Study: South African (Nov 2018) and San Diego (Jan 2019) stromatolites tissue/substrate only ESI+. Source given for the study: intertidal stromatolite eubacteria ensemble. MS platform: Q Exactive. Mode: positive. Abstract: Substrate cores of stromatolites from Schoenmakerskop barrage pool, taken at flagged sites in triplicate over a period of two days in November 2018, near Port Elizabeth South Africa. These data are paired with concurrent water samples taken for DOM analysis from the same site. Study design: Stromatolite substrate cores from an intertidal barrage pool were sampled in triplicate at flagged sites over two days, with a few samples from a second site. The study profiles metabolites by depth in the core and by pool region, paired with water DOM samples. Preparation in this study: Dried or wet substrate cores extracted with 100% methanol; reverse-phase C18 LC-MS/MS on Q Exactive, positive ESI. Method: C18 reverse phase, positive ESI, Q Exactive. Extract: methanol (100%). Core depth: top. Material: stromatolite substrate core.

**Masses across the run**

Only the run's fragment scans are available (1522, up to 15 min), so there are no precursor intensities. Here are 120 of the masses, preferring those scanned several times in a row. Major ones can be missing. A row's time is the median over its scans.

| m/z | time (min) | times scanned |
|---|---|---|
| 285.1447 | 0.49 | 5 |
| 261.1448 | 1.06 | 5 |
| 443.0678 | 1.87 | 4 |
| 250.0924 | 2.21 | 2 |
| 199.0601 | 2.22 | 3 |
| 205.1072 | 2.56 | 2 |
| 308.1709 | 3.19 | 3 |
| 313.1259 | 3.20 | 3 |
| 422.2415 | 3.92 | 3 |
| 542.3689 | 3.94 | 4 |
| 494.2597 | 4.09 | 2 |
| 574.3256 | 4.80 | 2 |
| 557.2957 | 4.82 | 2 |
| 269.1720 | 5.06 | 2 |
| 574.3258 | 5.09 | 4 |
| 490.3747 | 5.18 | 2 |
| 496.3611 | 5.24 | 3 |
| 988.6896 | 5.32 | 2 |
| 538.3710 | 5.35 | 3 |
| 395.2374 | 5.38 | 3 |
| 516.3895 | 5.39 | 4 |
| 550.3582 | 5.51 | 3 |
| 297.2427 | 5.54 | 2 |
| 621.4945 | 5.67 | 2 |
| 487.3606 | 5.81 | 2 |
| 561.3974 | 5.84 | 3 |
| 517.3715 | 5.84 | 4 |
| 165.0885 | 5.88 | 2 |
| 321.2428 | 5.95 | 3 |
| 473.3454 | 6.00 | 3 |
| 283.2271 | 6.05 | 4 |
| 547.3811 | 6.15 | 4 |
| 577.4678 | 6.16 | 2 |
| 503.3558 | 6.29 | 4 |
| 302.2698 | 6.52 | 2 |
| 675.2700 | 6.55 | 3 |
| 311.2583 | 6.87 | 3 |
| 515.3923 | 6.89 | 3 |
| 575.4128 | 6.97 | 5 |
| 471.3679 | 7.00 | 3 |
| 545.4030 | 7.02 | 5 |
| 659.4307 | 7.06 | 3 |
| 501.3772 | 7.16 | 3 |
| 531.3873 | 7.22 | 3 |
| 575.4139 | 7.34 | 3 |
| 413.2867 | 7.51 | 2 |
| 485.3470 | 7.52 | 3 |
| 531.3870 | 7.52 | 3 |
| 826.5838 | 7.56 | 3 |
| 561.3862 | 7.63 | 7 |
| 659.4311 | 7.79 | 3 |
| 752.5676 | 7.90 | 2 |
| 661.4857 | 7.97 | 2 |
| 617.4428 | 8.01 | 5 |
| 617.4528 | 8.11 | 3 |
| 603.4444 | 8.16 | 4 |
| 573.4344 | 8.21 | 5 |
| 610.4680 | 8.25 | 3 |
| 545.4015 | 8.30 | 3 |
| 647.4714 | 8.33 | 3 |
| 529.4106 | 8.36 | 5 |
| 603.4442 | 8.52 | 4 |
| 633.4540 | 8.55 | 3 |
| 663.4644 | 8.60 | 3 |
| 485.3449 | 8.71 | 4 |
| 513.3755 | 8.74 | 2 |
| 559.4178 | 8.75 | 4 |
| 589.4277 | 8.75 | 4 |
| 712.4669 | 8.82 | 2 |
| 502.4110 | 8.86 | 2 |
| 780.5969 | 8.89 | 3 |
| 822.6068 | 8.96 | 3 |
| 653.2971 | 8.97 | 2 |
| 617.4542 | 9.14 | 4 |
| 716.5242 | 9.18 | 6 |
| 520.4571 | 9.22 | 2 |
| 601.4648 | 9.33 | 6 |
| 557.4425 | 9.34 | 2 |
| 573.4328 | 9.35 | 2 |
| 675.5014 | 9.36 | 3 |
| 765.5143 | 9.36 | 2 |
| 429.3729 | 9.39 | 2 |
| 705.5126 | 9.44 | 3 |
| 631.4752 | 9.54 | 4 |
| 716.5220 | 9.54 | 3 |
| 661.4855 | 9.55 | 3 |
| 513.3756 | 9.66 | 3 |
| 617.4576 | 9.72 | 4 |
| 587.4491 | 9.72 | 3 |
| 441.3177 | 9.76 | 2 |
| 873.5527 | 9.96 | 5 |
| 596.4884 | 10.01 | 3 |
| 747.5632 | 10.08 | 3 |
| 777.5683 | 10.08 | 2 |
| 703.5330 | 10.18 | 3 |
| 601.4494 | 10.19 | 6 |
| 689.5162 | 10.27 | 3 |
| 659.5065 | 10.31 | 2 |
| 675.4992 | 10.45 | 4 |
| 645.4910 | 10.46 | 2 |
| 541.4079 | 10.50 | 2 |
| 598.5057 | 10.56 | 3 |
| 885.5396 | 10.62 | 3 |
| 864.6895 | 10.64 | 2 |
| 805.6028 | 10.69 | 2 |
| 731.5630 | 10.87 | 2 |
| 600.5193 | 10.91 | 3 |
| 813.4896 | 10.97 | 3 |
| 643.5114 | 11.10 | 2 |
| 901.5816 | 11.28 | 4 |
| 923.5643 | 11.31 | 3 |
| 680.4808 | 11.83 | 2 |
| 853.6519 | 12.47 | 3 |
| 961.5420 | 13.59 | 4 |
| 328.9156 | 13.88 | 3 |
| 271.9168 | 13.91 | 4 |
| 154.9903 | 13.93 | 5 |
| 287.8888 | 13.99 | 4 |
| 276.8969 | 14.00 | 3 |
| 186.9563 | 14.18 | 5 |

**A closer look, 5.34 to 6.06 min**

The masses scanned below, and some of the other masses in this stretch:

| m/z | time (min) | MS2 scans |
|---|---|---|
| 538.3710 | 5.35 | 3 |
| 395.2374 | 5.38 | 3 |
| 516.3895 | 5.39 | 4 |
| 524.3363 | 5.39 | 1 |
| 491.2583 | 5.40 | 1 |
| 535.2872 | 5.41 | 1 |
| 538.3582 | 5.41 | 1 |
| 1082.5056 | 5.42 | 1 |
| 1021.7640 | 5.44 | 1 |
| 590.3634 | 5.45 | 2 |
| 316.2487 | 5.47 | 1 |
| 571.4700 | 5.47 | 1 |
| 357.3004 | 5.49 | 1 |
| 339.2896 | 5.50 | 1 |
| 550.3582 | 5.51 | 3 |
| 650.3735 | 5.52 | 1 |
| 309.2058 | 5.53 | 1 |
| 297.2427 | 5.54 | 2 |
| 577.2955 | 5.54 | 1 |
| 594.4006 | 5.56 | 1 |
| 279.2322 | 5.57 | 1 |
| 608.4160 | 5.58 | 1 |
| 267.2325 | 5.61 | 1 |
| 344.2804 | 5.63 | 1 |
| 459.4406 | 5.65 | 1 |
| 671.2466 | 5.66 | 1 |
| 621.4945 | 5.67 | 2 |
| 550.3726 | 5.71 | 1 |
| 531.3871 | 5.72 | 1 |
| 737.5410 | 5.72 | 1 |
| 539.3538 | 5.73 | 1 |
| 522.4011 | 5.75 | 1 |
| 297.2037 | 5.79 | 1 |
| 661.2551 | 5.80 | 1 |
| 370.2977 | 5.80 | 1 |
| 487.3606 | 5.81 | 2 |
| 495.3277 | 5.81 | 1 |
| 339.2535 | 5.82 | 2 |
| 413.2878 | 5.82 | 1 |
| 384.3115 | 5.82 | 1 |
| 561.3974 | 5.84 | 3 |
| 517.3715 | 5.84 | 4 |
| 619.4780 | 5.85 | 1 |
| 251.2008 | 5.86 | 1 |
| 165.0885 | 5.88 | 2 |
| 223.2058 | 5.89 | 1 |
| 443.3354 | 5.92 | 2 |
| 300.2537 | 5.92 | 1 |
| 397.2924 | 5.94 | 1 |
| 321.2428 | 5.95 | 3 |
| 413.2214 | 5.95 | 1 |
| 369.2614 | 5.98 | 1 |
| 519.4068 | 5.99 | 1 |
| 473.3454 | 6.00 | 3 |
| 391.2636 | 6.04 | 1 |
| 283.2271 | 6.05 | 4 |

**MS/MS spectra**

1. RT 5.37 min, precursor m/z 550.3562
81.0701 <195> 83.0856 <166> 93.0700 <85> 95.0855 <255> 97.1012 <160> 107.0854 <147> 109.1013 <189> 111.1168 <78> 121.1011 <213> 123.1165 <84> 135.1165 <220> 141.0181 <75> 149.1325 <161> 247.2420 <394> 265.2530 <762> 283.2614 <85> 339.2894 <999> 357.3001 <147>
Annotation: C27H52NO10+; most likely C27H48O10 as [M+NH4]+. No structure assigned.
Possible structures for C27H48O10 [M+NH4]+ (probability): CCCCCCCCC=CCCCCCCCC(=O)OCC(O)COC1OC(C(=O)O)C(O)C(O)C1O (in silico), p=6%; CCCCCCCCC=CCCCCCCCC(=O)OCC(CO)OC1OC(C(=O)O)C(O)C(O)C1O (in silico), p=6%; not listed, p=88%

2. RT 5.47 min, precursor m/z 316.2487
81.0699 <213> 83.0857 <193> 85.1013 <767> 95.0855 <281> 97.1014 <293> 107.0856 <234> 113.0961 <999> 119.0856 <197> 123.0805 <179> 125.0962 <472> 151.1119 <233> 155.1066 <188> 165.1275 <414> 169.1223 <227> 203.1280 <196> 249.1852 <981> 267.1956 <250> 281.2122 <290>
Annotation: C17H34NO4+; most likely C17H30O4 as [M+NH4]+. No structure assigned.

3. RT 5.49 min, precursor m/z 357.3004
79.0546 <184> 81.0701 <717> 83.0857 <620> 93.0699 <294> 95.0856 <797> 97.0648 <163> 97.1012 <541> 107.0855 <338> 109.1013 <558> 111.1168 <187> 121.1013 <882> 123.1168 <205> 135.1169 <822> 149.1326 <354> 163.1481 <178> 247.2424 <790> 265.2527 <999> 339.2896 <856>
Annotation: Lipid MG 18:1 (C21H40O4, [M+H]+), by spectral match.

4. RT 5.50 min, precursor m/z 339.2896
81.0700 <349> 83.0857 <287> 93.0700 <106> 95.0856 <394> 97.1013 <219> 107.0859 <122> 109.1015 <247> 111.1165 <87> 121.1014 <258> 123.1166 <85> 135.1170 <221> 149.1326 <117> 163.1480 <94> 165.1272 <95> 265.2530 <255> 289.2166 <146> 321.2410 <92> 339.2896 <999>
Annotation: Comes out with scan 3, and together they fit one molecule, C21H40O4, as [M+H]+ there and [M+H-H2O]+ here. So this ion is probably C21H39O3+.

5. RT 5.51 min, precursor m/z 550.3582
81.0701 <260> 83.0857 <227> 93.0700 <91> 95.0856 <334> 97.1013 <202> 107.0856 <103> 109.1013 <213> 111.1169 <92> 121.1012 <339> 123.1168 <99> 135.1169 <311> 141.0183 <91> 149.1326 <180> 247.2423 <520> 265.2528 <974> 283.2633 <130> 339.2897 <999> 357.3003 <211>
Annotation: C27H52NO10+; most likely C27H48O10 as [M+NH4]+. No structure assigned.
Possible structures for C27H48O10 [M+NH4]+ (probability): CCCCCCCCC=CCCCCCCCC(=O)OCC(O)COC1OC(C(=O)O)C(O)C(O)C1O (in silico), p=6%; CCCCCCCCC=CCCCCCCCC(=O)OCC(CO)OC1OC(C(=O)O)C(O)C(O)C1O (in silico), p=6%; not listed, p=88%

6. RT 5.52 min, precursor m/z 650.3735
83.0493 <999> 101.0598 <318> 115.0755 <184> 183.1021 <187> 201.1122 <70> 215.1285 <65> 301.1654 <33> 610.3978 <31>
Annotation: C31H56NO13+; most likely C31H52O13 as [M+NH4]+. No structure assigned.
Possible structures for C31H52O13 [M+NH4]+ (probability): COC(=O)C(OC(=O)C(OC(=O)C(OC(=O)C(OC(=O)C(OC(=O)C(O)C(C)C)C(C)C)C(C)C)C(C)C)C(C)C)C(C)C, p=10%; not listed, p=90%

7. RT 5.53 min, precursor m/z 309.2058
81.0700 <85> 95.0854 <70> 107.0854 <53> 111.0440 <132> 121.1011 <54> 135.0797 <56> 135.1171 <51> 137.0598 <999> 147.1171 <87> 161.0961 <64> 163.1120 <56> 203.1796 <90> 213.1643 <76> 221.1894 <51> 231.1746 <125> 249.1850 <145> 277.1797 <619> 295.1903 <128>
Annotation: Precursor loses CH4O to 277.1797, C2H4O2 to 249.1850. C18H29O4+; most likely C18H28O4 as [M+H]+. No structure assigned.

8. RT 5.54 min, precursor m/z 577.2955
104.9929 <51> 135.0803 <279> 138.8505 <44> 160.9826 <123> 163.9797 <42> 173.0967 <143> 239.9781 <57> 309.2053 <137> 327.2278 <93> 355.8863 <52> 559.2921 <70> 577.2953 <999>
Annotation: Appears at about the same time as scan 1, and together they fit one molecule, C27H48O10, as [M+NH4]+ there and [M+2Na-H]+ here. Going by this scan only: Candidate ion formulas, none certain: C26H45N2O12+ 0.09.

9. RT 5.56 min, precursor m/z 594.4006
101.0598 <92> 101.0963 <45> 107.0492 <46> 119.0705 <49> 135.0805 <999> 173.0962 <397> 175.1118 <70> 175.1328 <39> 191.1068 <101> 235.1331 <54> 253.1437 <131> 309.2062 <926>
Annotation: C33H56NO8+; most likely C33H52O8 as [M+NH4]+. No structure assigned.
Possible structures for C33H52O8 [M+NH4]+ (probability): CCCCOCCOCC(O)COc1ccc(C(C)(C)c2ccc(OCC(O)COCCOCCCC)cc2)cc1 (in silico), p=21%; not listed, p=79%

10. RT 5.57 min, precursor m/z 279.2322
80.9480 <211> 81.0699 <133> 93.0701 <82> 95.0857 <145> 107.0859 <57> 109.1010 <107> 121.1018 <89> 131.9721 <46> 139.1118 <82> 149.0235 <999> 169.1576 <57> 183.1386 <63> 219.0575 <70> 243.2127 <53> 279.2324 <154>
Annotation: Ion formula C18H31O2+; adduct and structure open. Possibly formed in the source. Some main peaks are unassigned, so the spectrum may be mixed.

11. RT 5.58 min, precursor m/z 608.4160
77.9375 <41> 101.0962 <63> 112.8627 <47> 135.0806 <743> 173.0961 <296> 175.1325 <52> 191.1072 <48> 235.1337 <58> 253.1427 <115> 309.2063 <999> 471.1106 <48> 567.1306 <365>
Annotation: Tentative composition C34H58NO8+.

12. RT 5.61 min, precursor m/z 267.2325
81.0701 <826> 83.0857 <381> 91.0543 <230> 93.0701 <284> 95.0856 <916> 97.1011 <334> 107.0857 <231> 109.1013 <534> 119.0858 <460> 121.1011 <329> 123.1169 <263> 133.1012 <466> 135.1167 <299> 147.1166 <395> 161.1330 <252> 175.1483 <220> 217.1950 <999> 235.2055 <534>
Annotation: Precursor loses CH4O to 235.2055. Ion formula C17H31O2+; adduct and structure open.

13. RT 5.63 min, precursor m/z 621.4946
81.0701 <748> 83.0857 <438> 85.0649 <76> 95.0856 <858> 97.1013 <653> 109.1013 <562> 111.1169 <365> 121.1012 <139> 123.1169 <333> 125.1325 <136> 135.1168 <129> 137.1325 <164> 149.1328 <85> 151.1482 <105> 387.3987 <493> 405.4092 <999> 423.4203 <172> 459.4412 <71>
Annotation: Ion formula C34H69O9+; adduct and structure open.

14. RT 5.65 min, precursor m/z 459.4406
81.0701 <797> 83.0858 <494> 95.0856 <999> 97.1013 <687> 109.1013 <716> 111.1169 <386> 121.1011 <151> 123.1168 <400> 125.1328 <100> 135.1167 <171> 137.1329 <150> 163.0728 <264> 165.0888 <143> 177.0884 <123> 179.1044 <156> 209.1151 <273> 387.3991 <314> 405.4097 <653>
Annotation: Precursor loses 3 H2O to 405.4097. [M+H]+ of C28H58O4; a weak lead is octacosane-1,3,25,27-tetrol, CC(O)CC(O)CCCCCCCCCCCCCCCCCCCCCC(O)CCO or something close to it.
Possible structures for C28H58O4 [M+H]+ (probability): octacosane-1,3,25,27-tetrol, CC(O)CC(O)CCCCCCCCCCCCCCCCCCCCCC(O)CCO, p=26%; OCCCC(O)CCCCCCCCCCCCCCCCCCCCCC(O)CCO (in silico), p=3%; not listed, p=71%

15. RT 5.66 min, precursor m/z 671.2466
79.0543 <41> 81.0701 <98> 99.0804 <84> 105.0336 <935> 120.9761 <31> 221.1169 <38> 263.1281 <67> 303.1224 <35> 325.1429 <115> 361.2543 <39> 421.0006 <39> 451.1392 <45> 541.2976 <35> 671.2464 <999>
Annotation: By mass alone: 81.0701 C6H9+. Candidate ion formulas, none certain: C36H40NaO11+ 0.37; C38H39O11+ 0.12.

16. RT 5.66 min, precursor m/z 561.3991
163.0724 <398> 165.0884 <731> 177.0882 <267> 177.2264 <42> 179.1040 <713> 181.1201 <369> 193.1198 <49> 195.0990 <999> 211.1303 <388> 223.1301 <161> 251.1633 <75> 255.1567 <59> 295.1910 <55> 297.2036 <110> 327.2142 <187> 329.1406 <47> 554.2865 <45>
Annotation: Candidate ion formulas, none certain: C28H58NaO9+ 0.17.

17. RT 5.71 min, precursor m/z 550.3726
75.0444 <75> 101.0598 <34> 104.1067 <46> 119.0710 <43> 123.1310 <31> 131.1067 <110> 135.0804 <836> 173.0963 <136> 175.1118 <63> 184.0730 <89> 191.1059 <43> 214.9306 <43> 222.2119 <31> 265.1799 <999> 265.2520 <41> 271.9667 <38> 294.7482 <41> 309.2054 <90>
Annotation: Tentatively CCCCOCCOCC(O)COc1ccc(C(C)(C)c2ccc(OCC(O)COCCCC)cc2)cc1 (C31H48O7, [M+NH4]+).
Possible structures for C31H48O7 [M+NH4]+ (probability): CCCCOCCOCC(O)COc1ccc(C(C)(C)c2ccc(OCC(O)COCCCC)cc2)cc1, p=63%; CC(C)COCCOCC(O)COc1ccc(C(C)(C)c2ccc(OCC(O)COCC(C)C)cc2)cc1 (in silico), p=3%; not listed, p=34%

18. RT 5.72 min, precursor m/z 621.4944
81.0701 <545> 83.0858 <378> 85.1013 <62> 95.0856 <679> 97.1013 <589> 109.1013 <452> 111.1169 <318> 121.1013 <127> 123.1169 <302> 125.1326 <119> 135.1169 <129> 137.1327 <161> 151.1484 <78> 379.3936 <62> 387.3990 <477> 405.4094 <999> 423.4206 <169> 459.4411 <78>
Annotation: Ion formula C34H69O9+; adduct and structure open. Class: Fatty Acyls.

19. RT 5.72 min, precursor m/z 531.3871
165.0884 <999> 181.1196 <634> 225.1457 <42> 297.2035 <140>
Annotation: C27H56NaO8+; most likely C27H56O8 as [M+Na]+. No structure assigned. Another ion of the same compound would help confirm this.

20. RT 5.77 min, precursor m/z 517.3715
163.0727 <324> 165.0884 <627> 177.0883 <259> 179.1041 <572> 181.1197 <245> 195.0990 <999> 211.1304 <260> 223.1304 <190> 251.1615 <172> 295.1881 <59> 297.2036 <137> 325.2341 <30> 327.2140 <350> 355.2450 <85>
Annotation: [M+Na]+ of C26H54O8; a weak lead is Dodecylheptaglycol, CCCCCCCCCCCCOCCOCCOCCOCCOCCOCCOCCO or something close to it. Class: Organooxygen compounds. Another ion of the same compound would help confirm this.

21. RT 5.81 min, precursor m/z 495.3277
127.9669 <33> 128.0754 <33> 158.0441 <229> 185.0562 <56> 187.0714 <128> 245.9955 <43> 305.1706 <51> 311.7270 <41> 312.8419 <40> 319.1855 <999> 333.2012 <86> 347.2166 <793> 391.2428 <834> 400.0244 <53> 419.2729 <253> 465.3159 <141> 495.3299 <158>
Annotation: Precursor loses CH2O to 465.3159. Candidate ion formulas, none certain: C23H47N2O9+ 0.41.

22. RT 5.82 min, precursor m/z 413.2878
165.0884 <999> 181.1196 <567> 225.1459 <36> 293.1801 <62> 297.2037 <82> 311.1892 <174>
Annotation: Unknown.

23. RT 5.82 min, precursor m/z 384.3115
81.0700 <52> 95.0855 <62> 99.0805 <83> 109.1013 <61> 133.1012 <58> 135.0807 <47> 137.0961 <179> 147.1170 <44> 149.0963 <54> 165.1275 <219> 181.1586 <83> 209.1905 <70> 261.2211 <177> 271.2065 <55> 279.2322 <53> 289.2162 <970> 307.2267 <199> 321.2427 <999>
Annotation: C22H42NO4+; most likely C22H38O4 as [M+NH4]+. No structure assigned.

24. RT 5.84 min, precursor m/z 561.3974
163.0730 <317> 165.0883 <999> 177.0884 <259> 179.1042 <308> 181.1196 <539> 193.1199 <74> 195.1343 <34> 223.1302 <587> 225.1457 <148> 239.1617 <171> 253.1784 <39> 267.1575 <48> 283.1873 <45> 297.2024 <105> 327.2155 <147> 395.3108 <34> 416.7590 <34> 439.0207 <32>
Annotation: Candidate ion formulas, none certain: C28H58NaO9+ 0.11.

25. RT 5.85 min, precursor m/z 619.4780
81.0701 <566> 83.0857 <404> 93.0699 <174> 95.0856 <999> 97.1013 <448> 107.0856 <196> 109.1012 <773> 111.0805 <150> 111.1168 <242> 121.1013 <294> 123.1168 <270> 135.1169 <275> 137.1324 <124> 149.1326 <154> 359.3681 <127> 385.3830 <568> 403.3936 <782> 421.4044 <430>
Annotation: C34H67O9+; most likely C34H66O9 as [M+H]+. No structure assigned.

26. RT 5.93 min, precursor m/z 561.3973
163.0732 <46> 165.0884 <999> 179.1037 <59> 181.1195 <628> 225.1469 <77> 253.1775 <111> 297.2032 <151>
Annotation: Tentative composition C28H58NaO9+. Another ion of the same compound would help confirm this.

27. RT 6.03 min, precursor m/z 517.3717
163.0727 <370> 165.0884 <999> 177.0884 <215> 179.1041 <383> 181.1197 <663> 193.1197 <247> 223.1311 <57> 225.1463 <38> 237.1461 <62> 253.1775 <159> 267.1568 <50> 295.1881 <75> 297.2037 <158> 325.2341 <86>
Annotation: Candidate ion formulas, none certain: C26H54NaO8+ 0.15.

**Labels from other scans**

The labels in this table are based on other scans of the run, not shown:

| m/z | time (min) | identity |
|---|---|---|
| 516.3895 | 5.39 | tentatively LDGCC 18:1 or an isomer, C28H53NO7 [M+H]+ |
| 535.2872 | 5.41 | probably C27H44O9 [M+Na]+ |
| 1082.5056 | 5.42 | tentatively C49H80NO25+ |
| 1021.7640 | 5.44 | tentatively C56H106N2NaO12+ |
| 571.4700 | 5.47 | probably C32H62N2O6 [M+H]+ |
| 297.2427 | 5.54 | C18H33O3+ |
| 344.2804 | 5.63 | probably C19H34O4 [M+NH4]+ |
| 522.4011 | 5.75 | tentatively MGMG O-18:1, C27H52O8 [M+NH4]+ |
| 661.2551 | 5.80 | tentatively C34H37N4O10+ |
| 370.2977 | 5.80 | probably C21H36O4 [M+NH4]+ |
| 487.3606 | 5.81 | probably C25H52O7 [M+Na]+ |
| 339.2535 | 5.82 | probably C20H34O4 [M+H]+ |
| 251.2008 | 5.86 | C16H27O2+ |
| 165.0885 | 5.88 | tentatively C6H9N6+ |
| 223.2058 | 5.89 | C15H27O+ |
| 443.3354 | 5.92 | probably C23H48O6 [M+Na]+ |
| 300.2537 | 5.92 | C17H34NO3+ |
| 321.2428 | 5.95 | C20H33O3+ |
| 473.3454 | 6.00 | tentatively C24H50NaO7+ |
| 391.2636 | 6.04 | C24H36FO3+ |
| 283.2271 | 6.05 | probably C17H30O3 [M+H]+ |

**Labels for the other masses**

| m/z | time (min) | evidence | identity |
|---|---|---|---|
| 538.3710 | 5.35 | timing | probably [M+Na]+ of the molecule that gives 516.3895 (tentatively LDGCC 18:1 or an isomer) |
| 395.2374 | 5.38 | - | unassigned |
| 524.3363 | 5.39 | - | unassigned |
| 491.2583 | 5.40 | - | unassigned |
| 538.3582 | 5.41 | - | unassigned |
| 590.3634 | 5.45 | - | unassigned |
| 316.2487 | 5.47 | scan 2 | probably C17H30O4 [M+NH4]+ |
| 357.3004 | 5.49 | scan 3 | putatively MG 18:1, C21H40O4 [M+H]+ |
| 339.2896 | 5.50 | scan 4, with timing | probably [M+H-H2O]+ of the molecule that gives 357.3004 (putatively MG 18:1) |
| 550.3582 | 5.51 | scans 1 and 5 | probably C27H48O10 [M+NH4]+ |
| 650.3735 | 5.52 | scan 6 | probably C31H52O13 [M+NH4]+ |
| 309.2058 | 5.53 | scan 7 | probably C18H28O4 [M+H]+ |
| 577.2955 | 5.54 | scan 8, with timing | probably [M+2Na-H]+ of the molecule that gives 550.3582 (C27H48O10) |
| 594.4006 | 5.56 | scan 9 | probably C33H52O8 [M+NH4]+ |
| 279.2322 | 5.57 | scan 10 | probably C18H31O2+ (the spectrum may be mixed) |
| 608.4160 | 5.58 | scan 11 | tentatively C34H58NO8+ |
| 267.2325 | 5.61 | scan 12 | C17H31O2+ |
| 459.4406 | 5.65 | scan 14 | tentatively octacosane-1,3,25,27-tetrol or an isomer, C28H58O4 [M+H]+ |
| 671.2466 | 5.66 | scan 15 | unassigned |
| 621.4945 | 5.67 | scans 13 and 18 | C34H69O9+ |
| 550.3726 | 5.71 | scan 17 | tentatively CCCCOCCOCC(O)COc1ccc(C(C)(C)c2ccc(OCC(O)COCCCC)cc2)cc1, C31H48O7 [M+NH4]+, usually a lab contaminant |
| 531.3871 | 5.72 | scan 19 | probably C27H56O8 [M+Na]+ |
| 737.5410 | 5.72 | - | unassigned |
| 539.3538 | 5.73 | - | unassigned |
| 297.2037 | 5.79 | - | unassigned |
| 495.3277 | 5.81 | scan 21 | unassigned |
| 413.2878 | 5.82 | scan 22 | unassigned |
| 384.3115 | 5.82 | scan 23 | probably C22H38O4 [M+NH4]+ |
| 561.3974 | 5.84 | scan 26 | tentatively C28H58NaO9+ |
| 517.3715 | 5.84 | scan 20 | tentatively Dodecylheptaglycol or an isomer, C26H54O8 [M+Na]+, usually a lab contaminant |
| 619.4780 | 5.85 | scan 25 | probably C34H66O9 [M+H]+ |
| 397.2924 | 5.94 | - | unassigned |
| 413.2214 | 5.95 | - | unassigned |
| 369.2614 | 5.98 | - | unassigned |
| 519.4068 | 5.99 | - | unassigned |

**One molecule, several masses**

- At 5.39 min, 2 masses probably come from one molecule, tentatively LDGCC 18:1 or an isomer (C28H53NO7): 516.3895 [M+H]+ and 538.3710 [M+Na]+.
- At 5.49 min, 2 masses probably come from one molecule, putatively MG 18:1 (C21H40O4): 357.3004 [M+H]+ and 339.2896 [M+H-H2O]+.
- At 5.51 min, 2 masses probably come from one molecule, C27H48O10: 550.3582 [M+NH4]+ and 577.2955 [M+2Na-H]+.